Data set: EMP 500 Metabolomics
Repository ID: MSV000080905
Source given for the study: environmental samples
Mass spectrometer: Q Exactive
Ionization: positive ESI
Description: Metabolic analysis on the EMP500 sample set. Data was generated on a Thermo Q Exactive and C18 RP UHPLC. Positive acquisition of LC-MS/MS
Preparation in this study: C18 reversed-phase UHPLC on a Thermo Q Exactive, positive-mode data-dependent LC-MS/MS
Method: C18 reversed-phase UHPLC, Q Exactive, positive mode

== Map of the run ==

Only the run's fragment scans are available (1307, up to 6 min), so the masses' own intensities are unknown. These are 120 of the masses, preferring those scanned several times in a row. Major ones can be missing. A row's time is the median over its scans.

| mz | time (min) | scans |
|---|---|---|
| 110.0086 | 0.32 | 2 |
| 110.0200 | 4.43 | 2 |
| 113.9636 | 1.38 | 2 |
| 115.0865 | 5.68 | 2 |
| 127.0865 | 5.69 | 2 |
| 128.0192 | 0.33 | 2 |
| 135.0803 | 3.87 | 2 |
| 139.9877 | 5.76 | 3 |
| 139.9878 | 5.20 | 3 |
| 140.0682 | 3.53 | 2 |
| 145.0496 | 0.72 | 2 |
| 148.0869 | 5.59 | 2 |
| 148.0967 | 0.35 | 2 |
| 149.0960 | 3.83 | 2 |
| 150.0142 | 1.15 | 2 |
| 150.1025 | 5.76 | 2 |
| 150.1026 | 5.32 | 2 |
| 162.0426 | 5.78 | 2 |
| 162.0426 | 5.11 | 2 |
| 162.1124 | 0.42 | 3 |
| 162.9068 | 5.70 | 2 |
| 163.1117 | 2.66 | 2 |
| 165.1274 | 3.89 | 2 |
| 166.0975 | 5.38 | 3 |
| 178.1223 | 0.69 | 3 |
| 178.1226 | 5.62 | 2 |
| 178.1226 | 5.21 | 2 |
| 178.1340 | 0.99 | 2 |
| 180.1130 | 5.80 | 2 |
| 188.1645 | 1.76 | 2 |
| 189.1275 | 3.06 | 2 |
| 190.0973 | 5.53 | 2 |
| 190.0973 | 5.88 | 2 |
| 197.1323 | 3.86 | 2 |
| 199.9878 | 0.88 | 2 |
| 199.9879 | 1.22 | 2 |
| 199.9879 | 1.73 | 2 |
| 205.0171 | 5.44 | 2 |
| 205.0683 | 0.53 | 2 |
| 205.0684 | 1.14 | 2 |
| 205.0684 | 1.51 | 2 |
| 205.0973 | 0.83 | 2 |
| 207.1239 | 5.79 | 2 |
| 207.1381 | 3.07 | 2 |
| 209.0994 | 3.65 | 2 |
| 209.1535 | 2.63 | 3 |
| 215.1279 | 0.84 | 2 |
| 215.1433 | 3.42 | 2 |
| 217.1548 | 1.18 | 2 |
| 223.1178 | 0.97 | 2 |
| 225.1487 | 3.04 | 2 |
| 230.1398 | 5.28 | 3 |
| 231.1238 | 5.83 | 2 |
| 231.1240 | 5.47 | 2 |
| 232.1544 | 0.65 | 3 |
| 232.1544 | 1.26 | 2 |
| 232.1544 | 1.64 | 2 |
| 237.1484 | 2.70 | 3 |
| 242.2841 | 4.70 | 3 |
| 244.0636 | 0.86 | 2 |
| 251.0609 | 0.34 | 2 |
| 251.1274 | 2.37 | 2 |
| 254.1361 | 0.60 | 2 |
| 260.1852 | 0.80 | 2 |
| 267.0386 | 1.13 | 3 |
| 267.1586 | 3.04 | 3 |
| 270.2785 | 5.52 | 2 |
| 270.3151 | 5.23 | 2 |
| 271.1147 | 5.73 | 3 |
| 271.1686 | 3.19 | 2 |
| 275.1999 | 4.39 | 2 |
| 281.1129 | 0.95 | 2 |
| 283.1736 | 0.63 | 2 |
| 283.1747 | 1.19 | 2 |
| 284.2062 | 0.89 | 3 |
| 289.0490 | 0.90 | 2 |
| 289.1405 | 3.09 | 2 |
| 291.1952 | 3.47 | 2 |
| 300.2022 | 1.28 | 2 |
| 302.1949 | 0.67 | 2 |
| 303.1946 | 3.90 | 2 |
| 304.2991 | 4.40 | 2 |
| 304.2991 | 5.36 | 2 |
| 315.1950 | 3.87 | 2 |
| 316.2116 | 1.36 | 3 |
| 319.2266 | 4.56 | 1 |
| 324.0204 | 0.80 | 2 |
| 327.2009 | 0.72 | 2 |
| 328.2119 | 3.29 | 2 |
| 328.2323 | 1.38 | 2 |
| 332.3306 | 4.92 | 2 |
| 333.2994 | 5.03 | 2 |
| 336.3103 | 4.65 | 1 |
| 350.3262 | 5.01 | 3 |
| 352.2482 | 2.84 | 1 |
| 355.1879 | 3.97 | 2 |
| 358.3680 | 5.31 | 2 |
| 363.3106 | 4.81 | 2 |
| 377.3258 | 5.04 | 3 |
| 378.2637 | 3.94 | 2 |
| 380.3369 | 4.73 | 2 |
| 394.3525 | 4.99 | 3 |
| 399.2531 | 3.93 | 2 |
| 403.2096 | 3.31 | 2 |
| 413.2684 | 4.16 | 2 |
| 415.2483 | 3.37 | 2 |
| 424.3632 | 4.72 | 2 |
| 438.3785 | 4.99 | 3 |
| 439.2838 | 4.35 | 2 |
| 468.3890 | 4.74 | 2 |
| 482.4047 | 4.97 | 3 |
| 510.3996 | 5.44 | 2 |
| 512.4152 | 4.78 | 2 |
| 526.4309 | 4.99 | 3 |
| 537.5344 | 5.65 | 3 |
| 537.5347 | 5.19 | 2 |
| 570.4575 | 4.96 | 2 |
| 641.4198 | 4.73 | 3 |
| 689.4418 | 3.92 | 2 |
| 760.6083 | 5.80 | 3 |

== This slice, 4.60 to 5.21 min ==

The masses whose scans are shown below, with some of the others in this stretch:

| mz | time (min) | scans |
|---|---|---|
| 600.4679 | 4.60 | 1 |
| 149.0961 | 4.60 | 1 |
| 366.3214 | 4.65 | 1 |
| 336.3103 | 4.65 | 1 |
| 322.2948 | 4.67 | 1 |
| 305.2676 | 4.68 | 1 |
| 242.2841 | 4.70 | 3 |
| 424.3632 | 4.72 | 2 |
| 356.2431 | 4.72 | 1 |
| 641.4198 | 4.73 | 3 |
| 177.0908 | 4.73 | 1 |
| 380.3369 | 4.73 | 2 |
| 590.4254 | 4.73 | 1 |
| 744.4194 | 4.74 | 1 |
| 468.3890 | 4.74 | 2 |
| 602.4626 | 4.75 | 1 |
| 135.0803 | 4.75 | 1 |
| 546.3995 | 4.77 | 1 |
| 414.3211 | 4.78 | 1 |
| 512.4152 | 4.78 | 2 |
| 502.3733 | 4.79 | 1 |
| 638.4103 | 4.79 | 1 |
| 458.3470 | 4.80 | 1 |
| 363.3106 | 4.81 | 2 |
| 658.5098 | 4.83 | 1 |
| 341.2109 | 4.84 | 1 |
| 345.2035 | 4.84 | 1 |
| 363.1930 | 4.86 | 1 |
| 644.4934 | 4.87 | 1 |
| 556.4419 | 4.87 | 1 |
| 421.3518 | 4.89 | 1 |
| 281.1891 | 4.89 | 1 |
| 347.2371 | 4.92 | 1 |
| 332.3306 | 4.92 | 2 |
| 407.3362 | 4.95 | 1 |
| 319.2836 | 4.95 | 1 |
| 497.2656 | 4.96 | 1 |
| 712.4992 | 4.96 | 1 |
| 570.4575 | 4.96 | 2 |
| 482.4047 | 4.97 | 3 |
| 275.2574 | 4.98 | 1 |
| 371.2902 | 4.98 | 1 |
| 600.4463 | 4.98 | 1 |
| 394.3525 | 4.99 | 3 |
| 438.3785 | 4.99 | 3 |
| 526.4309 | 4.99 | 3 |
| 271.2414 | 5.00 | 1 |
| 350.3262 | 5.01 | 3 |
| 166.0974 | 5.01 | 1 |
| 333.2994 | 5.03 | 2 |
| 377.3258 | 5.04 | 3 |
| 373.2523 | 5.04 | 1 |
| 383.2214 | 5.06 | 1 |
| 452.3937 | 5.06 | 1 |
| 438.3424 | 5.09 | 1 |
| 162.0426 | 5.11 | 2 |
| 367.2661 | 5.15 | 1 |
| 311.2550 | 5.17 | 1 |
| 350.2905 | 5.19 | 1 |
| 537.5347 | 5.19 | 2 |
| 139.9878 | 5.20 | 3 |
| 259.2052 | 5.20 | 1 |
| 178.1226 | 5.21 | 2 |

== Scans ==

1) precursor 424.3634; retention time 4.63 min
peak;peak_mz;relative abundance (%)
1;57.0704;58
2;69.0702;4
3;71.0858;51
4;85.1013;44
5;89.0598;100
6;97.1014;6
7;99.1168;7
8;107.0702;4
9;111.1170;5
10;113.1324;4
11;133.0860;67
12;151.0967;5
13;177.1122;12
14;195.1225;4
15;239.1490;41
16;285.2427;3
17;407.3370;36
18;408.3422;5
Tentatively Laureth-5, CCCCCCCCCCCCOCCOCCOCCOCCOCCO or a related isomer (C22H46O6, [M+NH4]+). Likely class: Organooxygen compounds.
Annotated peaks: 57.0704 = C4H9+; 71.0858 = C5H11+; 85.1013 = C6H13+; 97.1014 = C7H13+; 99.1168 = C7H15+; 111.1170 = C8H15+; 151.0967 = C6H15O4+; 195.1225 = C8H19O5+; 239.1490 = C10H23O6+ loss of C12H27N; 407.3370 = C22H47O6+ loss of NH3

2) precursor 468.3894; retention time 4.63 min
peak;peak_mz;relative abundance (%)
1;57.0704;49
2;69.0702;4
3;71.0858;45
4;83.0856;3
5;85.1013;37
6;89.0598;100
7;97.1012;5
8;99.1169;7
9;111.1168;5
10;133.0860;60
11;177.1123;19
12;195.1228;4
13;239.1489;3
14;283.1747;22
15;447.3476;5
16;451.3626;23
Ion C24H54NO7+, likely [M+NH4]+ of C24H50O7; structure open. Likely class: Organooxygen compounds.
Annotated peaks: 57.0704 = C4H9+; 71.0858 = C5H11+; 85.1013 = C6H13+; 97.1012 = C7H13+; 99.1169 = C7H15+; 111.1168 = C8H15+; 283.1747 = C12H27O7+ loss of C12H27N; 451.3626 = C24H51O7+ loss of NH3
Chance of each structure for C24H50O7 [M+NH4]+: Hexaethylene glycol monododecyl ether, CCCCCCCCCCCCOCCOCCOCCOCCOCCOCCO: 0.56; not listed: 0.44

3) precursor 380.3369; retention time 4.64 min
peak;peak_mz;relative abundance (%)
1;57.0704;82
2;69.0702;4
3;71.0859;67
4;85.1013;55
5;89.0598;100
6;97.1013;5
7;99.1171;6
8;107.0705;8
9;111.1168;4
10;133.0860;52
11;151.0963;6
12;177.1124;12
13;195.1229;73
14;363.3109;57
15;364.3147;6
[M+NH4]+ of C20H42O5; probably 3,6,9,12-Tetraoxatetracosan-1-ol, CCCCCCCCCCCCOCCOCCOCCOCCO or a near isomer. Likely class: Organooxygen compounds.
Annotated peaks: 57.0704 = C4H9+; 69.0702 = C5H9+; 71.0859 = C5H11+; 85.1013 = C6H13+; 97.1013 = C7H13+; 99.1171 = C7H15+; 107.0705 = C4H11O3+; 111.1168 = C8H15+; 151.0963 = C6H15O4+; 195.1229 = C8H19O5+ loss of C12H27N; 363.3109 = C20H43O5+ loss of NH3

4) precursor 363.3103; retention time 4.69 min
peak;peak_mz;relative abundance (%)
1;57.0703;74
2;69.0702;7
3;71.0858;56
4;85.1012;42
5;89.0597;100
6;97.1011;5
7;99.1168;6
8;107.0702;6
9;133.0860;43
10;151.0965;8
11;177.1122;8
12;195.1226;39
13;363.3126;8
Comes out with scan 3, and the two masses fit one molecule, C20H42O5, as [M+NH4]+ there and [M+H]+ here. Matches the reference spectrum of 3,6,9,12-Tetraoxatetracosan-1-ol. Formula C20H42O5, ion [M+H]+, structure CCCCCCCCCCCCOCCOCCOCCOCCO. Chain isomers are possible.
Annotated peaks: 57.0703 = C4H9+; 69.0702 = C5H9+; 71.0858 = C5H11+; 85.1012 = C6H13+; 97.1011 = C7H13+; 99.1168 = C7H15+; 107.0702 = C4H11O3+; 151.0965 = C6H15O4+; 195.1226 = C8H19O5+ loss of C12H24; 363.3126 = precursor

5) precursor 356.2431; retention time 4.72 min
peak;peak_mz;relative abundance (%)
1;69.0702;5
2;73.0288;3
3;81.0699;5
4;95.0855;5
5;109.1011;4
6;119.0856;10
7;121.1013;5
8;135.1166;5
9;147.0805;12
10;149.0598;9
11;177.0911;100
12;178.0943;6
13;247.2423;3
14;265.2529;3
[M+NH4]+ of C19H30O5, probably Piperonyl butoxide, CCCCOCCOCCOCc1cc2c(cc1CCC)OCO2. Likely class: Benzodioxoles.
Annotated peaks: 69.0702 = C5H9+; 81.0699 = C6H9+; 95.0855 = C7H11+; 109.1011 = C8H13+; 119.0856 = C9H11+; 121.1013 = C9H13+; 135.1166 = C10H15+; 147.0805 = C10H11O+; 149.0598 = C9H9O2+; 177.0911 = C11H13O2+
Chance of each structure for C19H30O5 [M+NH4]+: Piperonyl butoxide, CCCCOCCOCCOCc1cc2c(cc1CCC)OCO2: 0.89; not listed: 0.11

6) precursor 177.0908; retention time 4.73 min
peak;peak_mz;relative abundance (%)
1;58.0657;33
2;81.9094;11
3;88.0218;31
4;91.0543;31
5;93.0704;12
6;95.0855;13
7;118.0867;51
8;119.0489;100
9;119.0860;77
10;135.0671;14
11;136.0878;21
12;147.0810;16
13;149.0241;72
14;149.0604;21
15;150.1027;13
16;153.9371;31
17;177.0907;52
Ion C11H13O2+, likely [M+H]+ of C11H12O2; structure open.
Annotated peaks: 91.0543 = C7H7+ loss of C4H6O2; 93.0704 = C7H9+ loss of C4H4O2; 95.0855 = C7H11+ loss of C4H2O2; 119.0489 = C8H7O+ loss of C3H6O; 119.0860 = C9H11+ loss of C2H2O2; 136.0878 = C9H12O+•; 147.0810 = C10H11O+ loss of CH2O; 149.0604 = C9H9O2+ loss of C2H4; 177.0907 = precursor

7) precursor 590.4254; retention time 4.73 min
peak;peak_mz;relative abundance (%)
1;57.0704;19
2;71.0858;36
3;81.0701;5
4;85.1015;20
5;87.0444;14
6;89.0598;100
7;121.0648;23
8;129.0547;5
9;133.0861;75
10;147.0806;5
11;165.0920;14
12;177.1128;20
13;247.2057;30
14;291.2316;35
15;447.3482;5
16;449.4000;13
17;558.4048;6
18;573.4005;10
Tentatively CCCCCCCCCc1ccc(OCCOCCOCCOCCOCCOCCOCCOCCO)cc1 or a related isomer (C31H56O9, [M+NH4]+). Likely class: Phenol ethers.
Annotated peaks: 57.0704 = C4H9+; 71.0858 = C5H11+; 81.0701 = C6H9+; 85.1015 = C6H13+; 87.0444 = C4H7O2+; 121.0648 = C8H9O+; 129.0547 = C6H9O3+; 147.0806 = C10H11O+; 165.0920 = C10H13O2+; 247.2057 = C17H27O+; 291.2316 = C19H31O2+; 447.3482 = C28H47O4+; 449.4000 = C29H53O3+ loss of C2H7NO6; 573.4005 = C31H57O9+ loss of NH3
Chance of each structure for C31H56O9 [M+NH4]+: CCCCCCCCCc1ccc(OCCOCCOCCOCCOCCOCCOCCOCCO)cc1: 0.42; CCCCCCC(C)(C)c1ccc(OCCOCCOCCOCCOCCOCCOCCOCCO)cc1: 0.07; CCC(C)CCC(CC)c1ccc(OCCOCCOCCOCCOCCOCCOCCOCCO)cc1: 0.03; not listed: 0.48

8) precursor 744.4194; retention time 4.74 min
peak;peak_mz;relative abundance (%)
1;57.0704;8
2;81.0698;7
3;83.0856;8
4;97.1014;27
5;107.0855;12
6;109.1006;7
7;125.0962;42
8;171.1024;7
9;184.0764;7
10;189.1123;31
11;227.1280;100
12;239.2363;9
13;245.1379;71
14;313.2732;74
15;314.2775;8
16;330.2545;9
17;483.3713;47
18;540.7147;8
Best ion formula, uncertain: C34H66NO14S+. Likely class: Glycerolipids.
Annotated peaks: 57.0704 = C4H9+; 81.0698 = C6H9+; 83.0856 = C6H11+; 97.1014 = C7H13+; 107.0855 = C8H11+; 109.1006 = C8H13+; 125.0962 = C8H13O+; 171.1024 = C9H15O3+; 184.0764 = C12H10NO+; 189.1123 = C9H17O4+; 227.1280 = C12H19O4+; 239.2363 = C16H31O+; 245.1379 = C12H21O5+; 313.2732 = C19H37O3+; 483.3713 = C31H49NO3+•

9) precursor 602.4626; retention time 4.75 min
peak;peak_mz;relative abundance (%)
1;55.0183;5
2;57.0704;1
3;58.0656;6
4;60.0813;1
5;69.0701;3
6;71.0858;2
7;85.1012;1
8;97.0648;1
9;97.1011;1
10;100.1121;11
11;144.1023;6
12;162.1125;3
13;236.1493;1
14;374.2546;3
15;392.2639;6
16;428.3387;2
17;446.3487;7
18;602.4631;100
Best ion formula, uncertain: C33H64NO8+.
Annotated peaks: 55.0183 = C3H3O+; 57.0704 = C4H9+; 58.0656 = C3H8N+; 60.0813 = C3H10N+; 69.0701 = C5H9+; 71.0858 = C5H11+; 85.1012 = C6H13+; 97.0648 = C6H9O+; 97.1011 = C7H13+; 100.1121 = C6H14N+; 144.1023 = C7H14NO2+; 162.1125 = C7H16NO3+; 236.1493 = C10H22NO5+; 374.2546 = C19H36NO6+; 392.2639 = C19H38NO7+; 428.3387 = C24H46NO5+ loss of C9H18O3; 446.3487 = C24H48NO6+ loss of C9H16O2; 602.4631 = precursor

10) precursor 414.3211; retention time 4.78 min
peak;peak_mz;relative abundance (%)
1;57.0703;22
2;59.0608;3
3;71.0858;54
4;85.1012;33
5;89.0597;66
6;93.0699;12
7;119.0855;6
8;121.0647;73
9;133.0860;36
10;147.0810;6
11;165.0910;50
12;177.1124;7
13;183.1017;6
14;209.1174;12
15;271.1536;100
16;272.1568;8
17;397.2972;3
Tentatively nonoxynol 4, CCCCCCCCCc1ccc(OCCOCCOCCOCCO)cc1 or a related isomer (C23H40O5, [M+NH4]+).
Annotated peaks: 57.0703 = C4H9+; 71.0858 = C5H11+; 85.1012 = C6H13+; 93.0699 = C7H9+; 119.0855 = C9H11+; 121.0647 = C8H9O+; 147.0810 = C10H11O+; 165.0910 = C10H13O2+; 183.1017 = C10H15O3+; 209.1174 = C12H17O3+; 271.1536 = C14H23O5+ loss of C9H21N

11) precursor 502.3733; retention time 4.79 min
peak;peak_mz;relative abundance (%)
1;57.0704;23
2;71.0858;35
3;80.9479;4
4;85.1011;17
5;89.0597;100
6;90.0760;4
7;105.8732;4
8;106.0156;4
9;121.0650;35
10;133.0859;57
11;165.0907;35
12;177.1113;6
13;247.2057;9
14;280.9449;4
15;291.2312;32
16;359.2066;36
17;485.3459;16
Ion C27H52NO7+, likely [M+NH4]+ of C27H48O7; structure open. Likely class: Benzene and substituted derivatives.
Annotated peaks: 57.0704 = C4H9+; 71.0858 = C5H11+; 85.1011 = C6H13+; 121.0650 = C8H9O+; 165.0907 = C10H13O2+; 247.2057 = C17H27O+; 359.2066 = C18H31O7+ loss of C9H21N; 485.3459 = C27H49O7+ loss of NH3
Chance of each structure for C27H48O7 [M+NH4]+: CCCCCCC(C)(C)c1ccc(OCCOCCOCCOCCOCCOCCO)cc1: 0.21; CCCCCCCCCc1ccc(OCCOCCOCCOCCOCCOCCO)cc1: 0.14; not listed: 0.65

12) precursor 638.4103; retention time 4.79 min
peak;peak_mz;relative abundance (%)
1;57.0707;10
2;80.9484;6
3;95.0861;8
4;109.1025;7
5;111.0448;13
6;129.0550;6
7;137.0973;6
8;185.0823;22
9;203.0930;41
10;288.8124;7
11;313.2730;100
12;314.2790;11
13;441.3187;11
Fragments with one fitting formula: 129.0550 C6H9O3+, 111.0448 C6H7O2+, 95.0861 C7H11+. No formula scored well. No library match.

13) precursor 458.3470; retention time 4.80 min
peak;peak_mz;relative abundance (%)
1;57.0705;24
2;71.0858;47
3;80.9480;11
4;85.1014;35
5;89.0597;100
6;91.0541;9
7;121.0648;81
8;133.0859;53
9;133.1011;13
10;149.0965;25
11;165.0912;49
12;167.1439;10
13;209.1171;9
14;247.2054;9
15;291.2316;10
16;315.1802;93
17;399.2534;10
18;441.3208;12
Composition C25H48NO6+; not identified further. Likely class: Benzene and substituted derivatives.
Annotated peaks: 57.0705 = C4H9+; 71.0858 = C5H11+; 85.1014 = C6H13+; 91.0541 = C7H7+; 121.0648 = C8H9O+; 133.1011 = C10H13+; 149.0965 = C10H13O+; 165.0912 = C10H13O2+; 167.1439 = C11H19O+; 209.1171 = C12H17O3+; 247.2054 = C17H27O+; 315.1802 = C16H27O6+ loss of C9H21N; 441.3208 = C25H45O6+ loss of NH3

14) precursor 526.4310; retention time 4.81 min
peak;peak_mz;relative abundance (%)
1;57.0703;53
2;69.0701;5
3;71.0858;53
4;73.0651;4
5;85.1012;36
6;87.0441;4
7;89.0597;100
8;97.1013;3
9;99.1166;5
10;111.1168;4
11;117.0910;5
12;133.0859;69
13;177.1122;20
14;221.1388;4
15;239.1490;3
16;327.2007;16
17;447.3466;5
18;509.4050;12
Tentatively CCCCCCCCCCCCCOCCOCCOCCOCCOCCOCCOCCO or a related isomer (C27H56O8, [M+NH4]+). Likely class: Organooxygen compounds.
Annotated peaks: 57.0703 = C4H9+; 69.0701 = C5H9+; 71.0858 = C5H11+; 85.1012 = C6H13+; 99.1166 = C7H15+; 111.1168 = C8H15+; 117.0910 = C6H13O2+; 327.2007 = C14H31O8+ loss of C13H29N; 509.4050 = C27H57O8+ loss of NH3

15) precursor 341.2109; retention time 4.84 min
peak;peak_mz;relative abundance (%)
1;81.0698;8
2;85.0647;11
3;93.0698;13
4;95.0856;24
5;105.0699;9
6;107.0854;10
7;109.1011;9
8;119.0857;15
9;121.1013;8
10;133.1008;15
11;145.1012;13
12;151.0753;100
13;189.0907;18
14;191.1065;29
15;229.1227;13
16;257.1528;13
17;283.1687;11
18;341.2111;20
Level 3: related to the [M+H]+ ion of 17alpha-Ethinylestradiol-3-methylether, C#CC1(O)CCC2C3CCc4cc(OC)ccc4C3CCC21C, with +CH2O (+30.0106 Da). That gives C22H28O3 ([M+H]+). The formula is firmer than the structure.
Annotated peaks: 81.0698 = C6H9+; 93.0698 = C7H9+; 95.0856 = C7H11+; 105.0699 = C8H9+; 107.0854 = C8H11+; 109.1011 = C8H13+; 119.0857 = C9H11+; 121.1013 = C9H13+; 133.1008 = C10H13+; 145.1012 = C11H13+ loss of C11H16O3; 151.0753 = C9H11O2+ loss of C13H18O; 189.0907 = C12H13O2+ loss of C10H16O; 191.1065 = C12H15O2+ loss of C10H14O; 229.1227 = C15H17O2+ loss of C7H12O; 341.2111 = precursor

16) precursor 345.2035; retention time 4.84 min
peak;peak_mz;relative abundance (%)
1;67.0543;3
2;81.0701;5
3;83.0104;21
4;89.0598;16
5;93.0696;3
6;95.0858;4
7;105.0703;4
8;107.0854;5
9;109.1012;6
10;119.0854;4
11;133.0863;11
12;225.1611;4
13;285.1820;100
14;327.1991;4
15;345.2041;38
Ion C19H30NaO4+, likely [M+Na]+ of C19H30O4; structure open.
Annotated peaks: 81.0701 = C6H9+; 83.0104 = C2H4NaO2+; 107.0854 = C8H11+; 109.1012 = C8H13+; 119.0854 = C9H11+; 285.1820 = C17H26NaO2+ loss of C2H4O2; 345.2041 = precursor

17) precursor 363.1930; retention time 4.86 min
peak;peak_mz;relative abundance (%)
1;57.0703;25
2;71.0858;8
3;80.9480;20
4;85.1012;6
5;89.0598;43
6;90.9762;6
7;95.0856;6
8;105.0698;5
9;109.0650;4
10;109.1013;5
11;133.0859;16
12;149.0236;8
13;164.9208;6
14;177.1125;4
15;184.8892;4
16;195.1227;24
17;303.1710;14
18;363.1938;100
Comes out with scan 15, and together they fit one molecule, C22H28O3, as [M+H]+ there and [M+Na]+ here. That would make the ion C22H28NaO3+.
Annotated peaks: 57.0703 = C4H9+; 71.0858 = C5H11+; 85.1012 = C6H13+; 95.0856 = C7H11+; 105.0698 = C8H9+; 109.0650 = C7H9O+; 109.1013 = C8H13+; 149.0236 = C8H5O3+; 303.1710 = C20H24NaO+ loss of C2H4O2; 363.1938 = precursor

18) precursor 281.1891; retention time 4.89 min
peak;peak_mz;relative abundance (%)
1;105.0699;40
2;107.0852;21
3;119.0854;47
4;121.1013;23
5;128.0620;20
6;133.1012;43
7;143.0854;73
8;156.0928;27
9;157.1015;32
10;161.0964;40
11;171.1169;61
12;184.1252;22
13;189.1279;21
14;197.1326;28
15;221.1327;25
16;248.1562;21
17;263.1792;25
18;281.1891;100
Composition C20H25O+; not identified further.
Annotated peaks: 105.0699 = C8H9+ loss of C12H16O; 107.0852 = C8H11+ loss of C12H14O; 119.0854 = C9H11+ loss of C11H14O; 121.1013 = C9H13+ loss of C11H12O; 128.0620 = C10H8+•; 133.1012 = C10H13+ loss of C10H12O; 143.0854 = C11H11+ loss of C9H14O; 156.0928 = C12H12+•; 157.1015 = C12H13+ loss of C8H12O; 161.0964 = C11H13O+ loss of C9H12; 171.1169 = C13H15+ loss of C7H10O; 184.1252 = C14H16+•; 189.1279 = C13H17O+ loss of C7H8; 197.1326 = C15H17+ loss of C5H8O; 221.1327 = C17H17+ loss of C3H8O; 248.1562 = C19H20+•; 263.1792 = C20H23+ loss of H2O; 281.1891 = precursor

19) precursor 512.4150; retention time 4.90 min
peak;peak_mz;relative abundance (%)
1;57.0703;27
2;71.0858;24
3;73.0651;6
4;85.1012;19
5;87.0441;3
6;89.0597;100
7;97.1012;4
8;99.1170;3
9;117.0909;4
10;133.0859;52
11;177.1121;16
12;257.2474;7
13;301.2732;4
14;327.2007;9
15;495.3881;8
Level 3: related to the [M+NH4]+ ion of Polidocanol, CCCCCCCCCCCCOCCOCCOCCOCCOCCOCCOCCOCCOCCO, with -C4H8O2 (-88.0524 Da). Likely C26H54O8, observed as [M+NH4]+.
Annotated peaks: 57.0703 = C4H9+; 71.0858 = C5H11+; 73.0651 = C4H9O+; 85.1012 = C6H13+; 87.0441 = C4H7O2+; 89.0597 = C4H9O2+; 97.1012 = C7H13+; 99.1170 = C7H15+; 117.0909 = C6H13O2+; 133.0859 = C6H13O3+; 177.1121 = C8H17O4+; 257.2474 = C16H33O2+; 327.2007 = C14H31O8+ loss of C12H27N; 495.3881 = C26H55O8+ loss of NH3

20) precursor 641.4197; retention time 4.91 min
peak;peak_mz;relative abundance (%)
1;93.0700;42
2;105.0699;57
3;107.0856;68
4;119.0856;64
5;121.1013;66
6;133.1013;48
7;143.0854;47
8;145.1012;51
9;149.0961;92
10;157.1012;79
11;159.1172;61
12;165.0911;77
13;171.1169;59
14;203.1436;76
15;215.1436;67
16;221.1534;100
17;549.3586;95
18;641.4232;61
Composition C42H57O5+; not identified further. Likely class: Prenol lipids.
Annotated peaks: 93.0700 = C7H9+; 105.0699 = C8H9+; 107.0856 = C8H11+; 119.0856 = C9H11+; 121.1013 = C9H13+; 133.1013 = C10H13+; 143.0854 = C11H11+; 145.1012 = C11H13+; 149.0961 = C10H13O+; 157.1012 = C12H13+; 159.1172 = C12H15+; 165.0911 = C10H13O2+; 171.1169 = C13H15+; 203.1436 = C14H19O+; 215.1436 = C15H19O+; 221.1534 = C14H21O2+; 549.3586 = C35H49O5+ loss of C7H8; 641.4232 = precursor
Chance of each structure for C42H58O6 [M+H-H2O]+: Fucoxanthin, CC(=O)OC1CC(C)(C)C(=C=CC(C)=CC=CC(C)=CC=CC=C(C)C=CC=C(C)C(=O)CC23OC2(C)CC(O)CC3(C)C)C(C)(O)C1: 0.23; not listed: 0.77

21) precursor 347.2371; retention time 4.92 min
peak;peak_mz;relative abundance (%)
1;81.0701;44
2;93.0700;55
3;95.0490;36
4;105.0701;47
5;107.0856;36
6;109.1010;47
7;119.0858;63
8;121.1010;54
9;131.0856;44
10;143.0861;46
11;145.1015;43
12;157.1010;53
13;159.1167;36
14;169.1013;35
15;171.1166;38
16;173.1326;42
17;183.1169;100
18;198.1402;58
Best ion formula, uncertain: C25H31O+.
Annotated peaks: 81.0701 = C6H9+; 93.0700 = C7H9+; 95.0490 = C6H7O+; 105.0701 = C8H9+; 107.0856 = C8H11+; 109.1010 = C8H13+; 119.0858 = C9H11+; 121.1010 = C9H13+; 131.0856 = C10H11+; 143.0861 = C11H11+; 145.1015 = C11H13+; 157.1010 = C12H13+ loss of C13H18O; 159.1167 = C12H15+ loss of C13H16O; 169.1013 = C13H13+ loss of C12H18O; 171.1166 = C13H15+ loss of C12H16O; 173.1326 = C13H17+ loss of C12H14O; 183.1169 = C14H15+ loss of C11H16O; 198.1402 = C15H18+•

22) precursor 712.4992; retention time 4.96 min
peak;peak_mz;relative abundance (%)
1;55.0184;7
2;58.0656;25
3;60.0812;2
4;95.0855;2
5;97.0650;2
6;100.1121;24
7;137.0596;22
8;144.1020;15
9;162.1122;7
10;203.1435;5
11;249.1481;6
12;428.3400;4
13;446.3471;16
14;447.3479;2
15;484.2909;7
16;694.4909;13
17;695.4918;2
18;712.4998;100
Formula only (level 4): C39H69NO10, [M+H]+.
Annotated peaks: 55.0184 = C3H3O+; 58.0656 = C3H8N+; 60.0812 = C3H10N+; 95.0855 = C7H11+; 97.0650 = C6H9O+; 100.1121 = C6H14N+; 137.0596 = C8H9O2+; 144.1020 = C7H14NO2+; 162.1122 = C7H16NO3+; 203.1435 = C14H19O+; 249.1481 = C15H21O3+; 446.3471 = C24H48NO6+; 484.2909 = C25H42NO8+; 694.4909 = C39H68NO9+ loss of H2O; 712.4998 = precursor

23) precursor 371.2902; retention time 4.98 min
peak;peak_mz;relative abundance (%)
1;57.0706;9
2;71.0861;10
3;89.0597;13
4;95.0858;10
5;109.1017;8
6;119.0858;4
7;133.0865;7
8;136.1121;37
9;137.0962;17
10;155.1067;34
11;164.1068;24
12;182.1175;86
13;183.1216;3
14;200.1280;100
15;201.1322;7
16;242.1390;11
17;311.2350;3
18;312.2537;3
Composition C20H39N2O4+; not identified further. Likely class: Fatty Acyls.
Annotated peaks: 57.0706 = C4H9+; 71.0861 = C5H11+; 95.0858 = C7H11+; 109.1017 = C8H13+; 136.1121 = C9H14N+; 137.0962 = C9H13O+; 155.1067 = C9H15O2+; 164.1068 = C10H14NO+; 182.1175 = C10H16NO2+ loss of C10H23NO2; 200.1280 = C10H18NO3+ loss of C10H21NO; 242.1390 = C12H20NO4+ loss of C8H19N

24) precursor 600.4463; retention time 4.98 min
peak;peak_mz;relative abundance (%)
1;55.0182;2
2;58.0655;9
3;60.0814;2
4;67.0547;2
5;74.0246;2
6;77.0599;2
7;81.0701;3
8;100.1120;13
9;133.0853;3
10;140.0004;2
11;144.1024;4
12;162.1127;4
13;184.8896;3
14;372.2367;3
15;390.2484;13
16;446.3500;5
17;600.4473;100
Ranked ion formulas (unconfirmed): C33H62NO8+ 0.80. Assuming C33H62NO8+: assigned product ions: 446.3500 C24H48NO6+, 390.2484 C19H36NO7+, 372.2367 C19H34NO6+, 162.1127 C7H16NO3+, 144.1024 C7H14NO2+, 100.1120 C6H14N+, 81.0701 C6H9+, 77.0599 C3H9O2+, 74.0246 C2H4NO2+, 67.0547 C5H7+, 60.0814 C3H10N+, 58.0655 C3H8N+, 55.0182 C3H3O+. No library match.

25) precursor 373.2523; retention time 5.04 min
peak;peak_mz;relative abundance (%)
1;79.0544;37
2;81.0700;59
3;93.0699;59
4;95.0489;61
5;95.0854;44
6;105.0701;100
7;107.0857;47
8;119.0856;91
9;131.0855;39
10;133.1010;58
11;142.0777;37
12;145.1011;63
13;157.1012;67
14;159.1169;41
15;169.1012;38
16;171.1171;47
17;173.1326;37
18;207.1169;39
Ranked ion formulas (unconfirmed): C27H33O+ 0.90. Assuming C27H33O+: assigned product ions: 207.1169 C16H15+, 173.1326 C13H17+, 171.1171 C13H15+, 169.1012 C13H13+, 159.1169 C12H15+, 157.1012 C12H13+, 145.1011 C11H13+, 133.1010 C10H13+, 131.0855 C10H11+, 119.0856 C9H11+, 107.0857 C8H11+, 105.0701 C8H9+, 95.0854 C7H11+, 95.0489 C6H7O+, 93.0699 C7H9+, 81.0700 C6H9+, 79.0544 C6H7+. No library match.

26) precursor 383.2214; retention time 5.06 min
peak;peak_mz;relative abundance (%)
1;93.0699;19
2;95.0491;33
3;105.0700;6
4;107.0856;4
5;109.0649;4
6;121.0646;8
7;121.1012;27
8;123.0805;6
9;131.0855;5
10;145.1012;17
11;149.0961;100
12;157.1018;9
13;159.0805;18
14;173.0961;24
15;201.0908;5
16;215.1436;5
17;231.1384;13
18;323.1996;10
Composition C24H31O4+; not identified further.
Annotated peaks: 93.0699 = C7H9+; 95.0491 = C6H7O+; 105.0700 = C8H9+; 107.0856 = C8H11+; 109.0649 = C7H9O+; 121.0646 = C8H9O+; 121.1012 = C9H13+; 123.0805 = C8H11O+; 131.0855 = C10H11+; 145.1012 = C11H13+; 149.0961 = C10H13O+; 157.1018 = C12H13+; 159.0805 = C11H11O+; 173.0961 = C12H13O+; 201.0908 = C13H13O2+ loss of C11H18O2; 215.1436 = C15H19O+ loss of C9H12O3; 231.1384 = C15H19O2+ loss of C9H12O2; 323.1996 = C22H27O2+ loss of C2H4O2

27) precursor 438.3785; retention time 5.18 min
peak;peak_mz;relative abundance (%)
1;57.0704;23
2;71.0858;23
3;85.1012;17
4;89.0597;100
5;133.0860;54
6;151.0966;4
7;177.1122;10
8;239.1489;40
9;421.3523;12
Ion C23H52NO6+, likely [M+NH4]+ of C23H48O6; structure open. Likely class: Organooxygen compounds.
Annotated peaks: 57.0704 = C4H9+; 71.0858 = C5H11+; 85.1012 = C6H13+; 151.0966 = C6H15O4+; 239.1489 = C10H23O6+ loss of C13H29N; 421.3523 = C23H49O6+ loss of NH3

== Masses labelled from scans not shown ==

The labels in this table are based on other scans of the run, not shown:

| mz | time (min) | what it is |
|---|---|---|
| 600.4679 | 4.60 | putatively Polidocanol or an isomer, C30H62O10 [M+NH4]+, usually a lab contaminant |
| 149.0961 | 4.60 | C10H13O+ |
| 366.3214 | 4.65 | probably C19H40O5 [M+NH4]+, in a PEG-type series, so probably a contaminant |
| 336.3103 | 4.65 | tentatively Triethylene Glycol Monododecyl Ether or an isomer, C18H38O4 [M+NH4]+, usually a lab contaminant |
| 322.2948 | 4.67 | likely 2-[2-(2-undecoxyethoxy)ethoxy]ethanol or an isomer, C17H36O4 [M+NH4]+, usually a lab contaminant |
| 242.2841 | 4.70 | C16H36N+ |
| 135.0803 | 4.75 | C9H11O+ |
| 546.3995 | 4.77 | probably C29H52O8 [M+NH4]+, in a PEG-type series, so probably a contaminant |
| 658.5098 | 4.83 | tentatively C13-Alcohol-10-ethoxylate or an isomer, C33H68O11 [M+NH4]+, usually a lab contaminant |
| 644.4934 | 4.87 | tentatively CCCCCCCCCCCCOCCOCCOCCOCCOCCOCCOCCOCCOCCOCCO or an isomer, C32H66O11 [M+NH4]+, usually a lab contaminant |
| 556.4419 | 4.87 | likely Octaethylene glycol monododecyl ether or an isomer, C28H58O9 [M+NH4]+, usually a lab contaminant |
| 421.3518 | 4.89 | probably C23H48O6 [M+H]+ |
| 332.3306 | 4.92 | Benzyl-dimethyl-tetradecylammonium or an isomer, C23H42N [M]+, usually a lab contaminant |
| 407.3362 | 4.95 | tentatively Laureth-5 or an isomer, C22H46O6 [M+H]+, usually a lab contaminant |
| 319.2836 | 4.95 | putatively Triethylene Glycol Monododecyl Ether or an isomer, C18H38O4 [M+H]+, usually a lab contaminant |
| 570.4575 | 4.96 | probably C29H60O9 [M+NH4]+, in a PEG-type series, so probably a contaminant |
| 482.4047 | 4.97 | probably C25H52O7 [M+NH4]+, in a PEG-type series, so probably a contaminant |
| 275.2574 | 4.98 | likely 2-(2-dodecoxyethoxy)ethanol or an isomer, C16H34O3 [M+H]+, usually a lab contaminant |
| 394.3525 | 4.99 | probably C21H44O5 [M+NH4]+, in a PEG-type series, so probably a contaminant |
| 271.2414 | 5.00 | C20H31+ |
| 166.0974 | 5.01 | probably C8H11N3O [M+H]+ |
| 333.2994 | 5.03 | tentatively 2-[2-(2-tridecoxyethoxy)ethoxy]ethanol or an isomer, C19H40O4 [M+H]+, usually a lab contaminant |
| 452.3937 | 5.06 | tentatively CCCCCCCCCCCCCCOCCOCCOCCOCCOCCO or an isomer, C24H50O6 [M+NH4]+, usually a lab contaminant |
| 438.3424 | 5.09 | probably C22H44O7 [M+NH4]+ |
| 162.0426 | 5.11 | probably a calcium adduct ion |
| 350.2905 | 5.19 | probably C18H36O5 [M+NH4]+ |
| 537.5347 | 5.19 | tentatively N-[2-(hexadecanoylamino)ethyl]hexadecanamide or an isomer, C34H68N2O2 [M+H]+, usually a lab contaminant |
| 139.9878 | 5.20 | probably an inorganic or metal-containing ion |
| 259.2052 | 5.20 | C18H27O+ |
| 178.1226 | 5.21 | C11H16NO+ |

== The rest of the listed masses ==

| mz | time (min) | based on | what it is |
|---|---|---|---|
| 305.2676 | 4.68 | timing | probably [M+H]+ of the molecule that gives 322.2948 (likely 2-[2-(2-undecoxyethoxy)ethoxy]ethanol or an isomer), usually a lab contaminant |
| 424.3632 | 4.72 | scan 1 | tentatively Laureth-5 or an isomer, C22H46O6 [M+NH4]+, usually a lab contaminant |
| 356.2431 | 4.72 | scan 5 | likely Piperonyl butoxide, C19H30O5 [M+NH4]+ |
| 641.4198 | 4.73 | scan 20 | C42H57O5+ |
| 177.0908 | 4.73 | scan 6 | probably C11H12O2 [M+H]+ |
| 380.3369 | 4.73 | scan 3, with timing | probably [M+NH4]+ of the molecule that gives 363.3106 (putatively 3,6,9,12-Tetraoxatetracosan-1-ol or an isomer), usually a lab contaminant |
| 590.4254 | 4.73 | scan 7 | tentatively CCCCCCCCCc1ccc(OCCOCCOCCOCCOCCOCCOCCOCCO)cc1 or an isomer, C31H56O9 [M+NH4]+, usually a lab contaminant |
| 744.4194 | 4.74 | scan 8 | tentatively C34H66NO14S+ |
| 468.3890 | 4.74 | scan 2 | probably C24H50O7 [M+NH4]+, in a PEG-type series, so probably a contaminant |
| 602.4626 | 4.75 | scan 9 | tentatively C33H64NO8+ |
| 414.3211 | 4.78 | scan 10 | tentatively nonoxynol 4 or an isomer, C23H40O5 [M+NH4]+, usually a lab contaminant |
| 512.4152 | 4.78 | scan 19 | probably C26H54O8 [M+NH4]+, in a PEG-type series, so probably a contaminant |
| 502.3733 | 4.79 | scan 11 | probably C27H48O7 [M+NH4]+, in a PEG-type series, so probably a contaminant |
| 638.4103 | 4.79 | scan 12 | no label |
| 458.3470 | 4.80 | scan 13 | C25H48NO6+, in a PEG-type series, so probably a contaminant |
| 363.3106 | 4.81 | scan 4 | putatively 3,6,9,12-Tetraoxatetracosan-1-ol or an isomer, C20H42O5 [M+H]+, usually a lab contaminant |
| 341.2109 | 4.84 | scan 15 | probably C22H28O3 [M+H]+ |
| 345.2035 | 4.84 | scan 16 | probably C19H30O4 [M+Na]+ |
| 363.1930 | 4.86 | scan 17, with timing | probably [M+Na]+ of the molecule that gives 341.2109 (C22H28O3) |
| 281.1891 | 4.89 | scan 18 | C20H25O+ |
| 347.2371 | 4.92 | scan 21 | tentatively C25H31O+ |
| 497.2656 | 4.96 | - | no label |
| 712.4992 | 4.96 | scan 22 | probably C39H69NO10 [M+H]+ |
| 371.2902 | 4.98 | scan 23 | C20H39N2O4+ |
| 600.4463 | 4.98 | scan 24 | no label |
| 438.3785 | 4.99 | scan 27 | probably C23H48O6 [M+NH4]+, in a PEG-type series, so probably a contaminant |
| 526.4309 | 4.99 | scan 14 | tentatively CCCCCCCCCCCCCOCCOCCOCCOCCOCCOCCOCCO or an isomer, C27H56O8 [M+NH4]+, usually a lab contaminant |
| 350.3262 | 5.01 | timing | probably [M+NH4]+ of the molecule that gives 333.2994 (tentatively 2-[2-(2-tridecoxyethoxy)ethoxy]ethanol or an isomer), usually a lab contaminant |
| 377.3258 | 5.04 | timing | probably [M+H]+ of the molecule that gives 394.3525 (C21H44O5), in a PEG-type series, so probably a contaminant |
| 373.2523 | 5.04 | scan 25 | no label |
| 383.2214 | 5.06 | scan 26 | C24H31O4+ |
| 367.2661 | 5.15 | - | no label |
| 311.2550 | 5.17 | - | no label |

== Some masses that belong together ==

- At 4.67 min, 2 masses probably come from one molecule, likely 2-[2-(2-undecoxyethoxy)ethoxy]ethanol or an isomer (C17H36O4), usually a lab contaminant: 322.2948 [M+NH4]+ and 305.2676 [M+H]+.
- At 4.81 min, 2 masses probably come from one molecule, putatively 3,6,9,12-Tetraoxatetracosan-1-ol or an isomer (C20H42O5), usually a lab contaminant: 363.3106 [M+H]+ and 380.3369 [M+NH4]+.
- At 4.84 min, 2 masses probably come from one molecule, C22H28O3: 341.2109 [M+H]+ and 363.1930 [M+Na]+.
- At 4.99 min, 2 masses probably come from one molecule, C21H44O5, in a PEG-type series, so probably a contaminant: 394.3525 [M+NH4]+ and 377.3258 [M+H]+.
- At 5.03 min, 2 masses probably come from one molecule, tentatively 2-[2-(2-tridecoxyethoxy)ethoxy]ethanol or an isomer (C19H40O4), usually a lab contaminant: 333.2994 [M+H]+ and 350.3262 [M+NH4]+.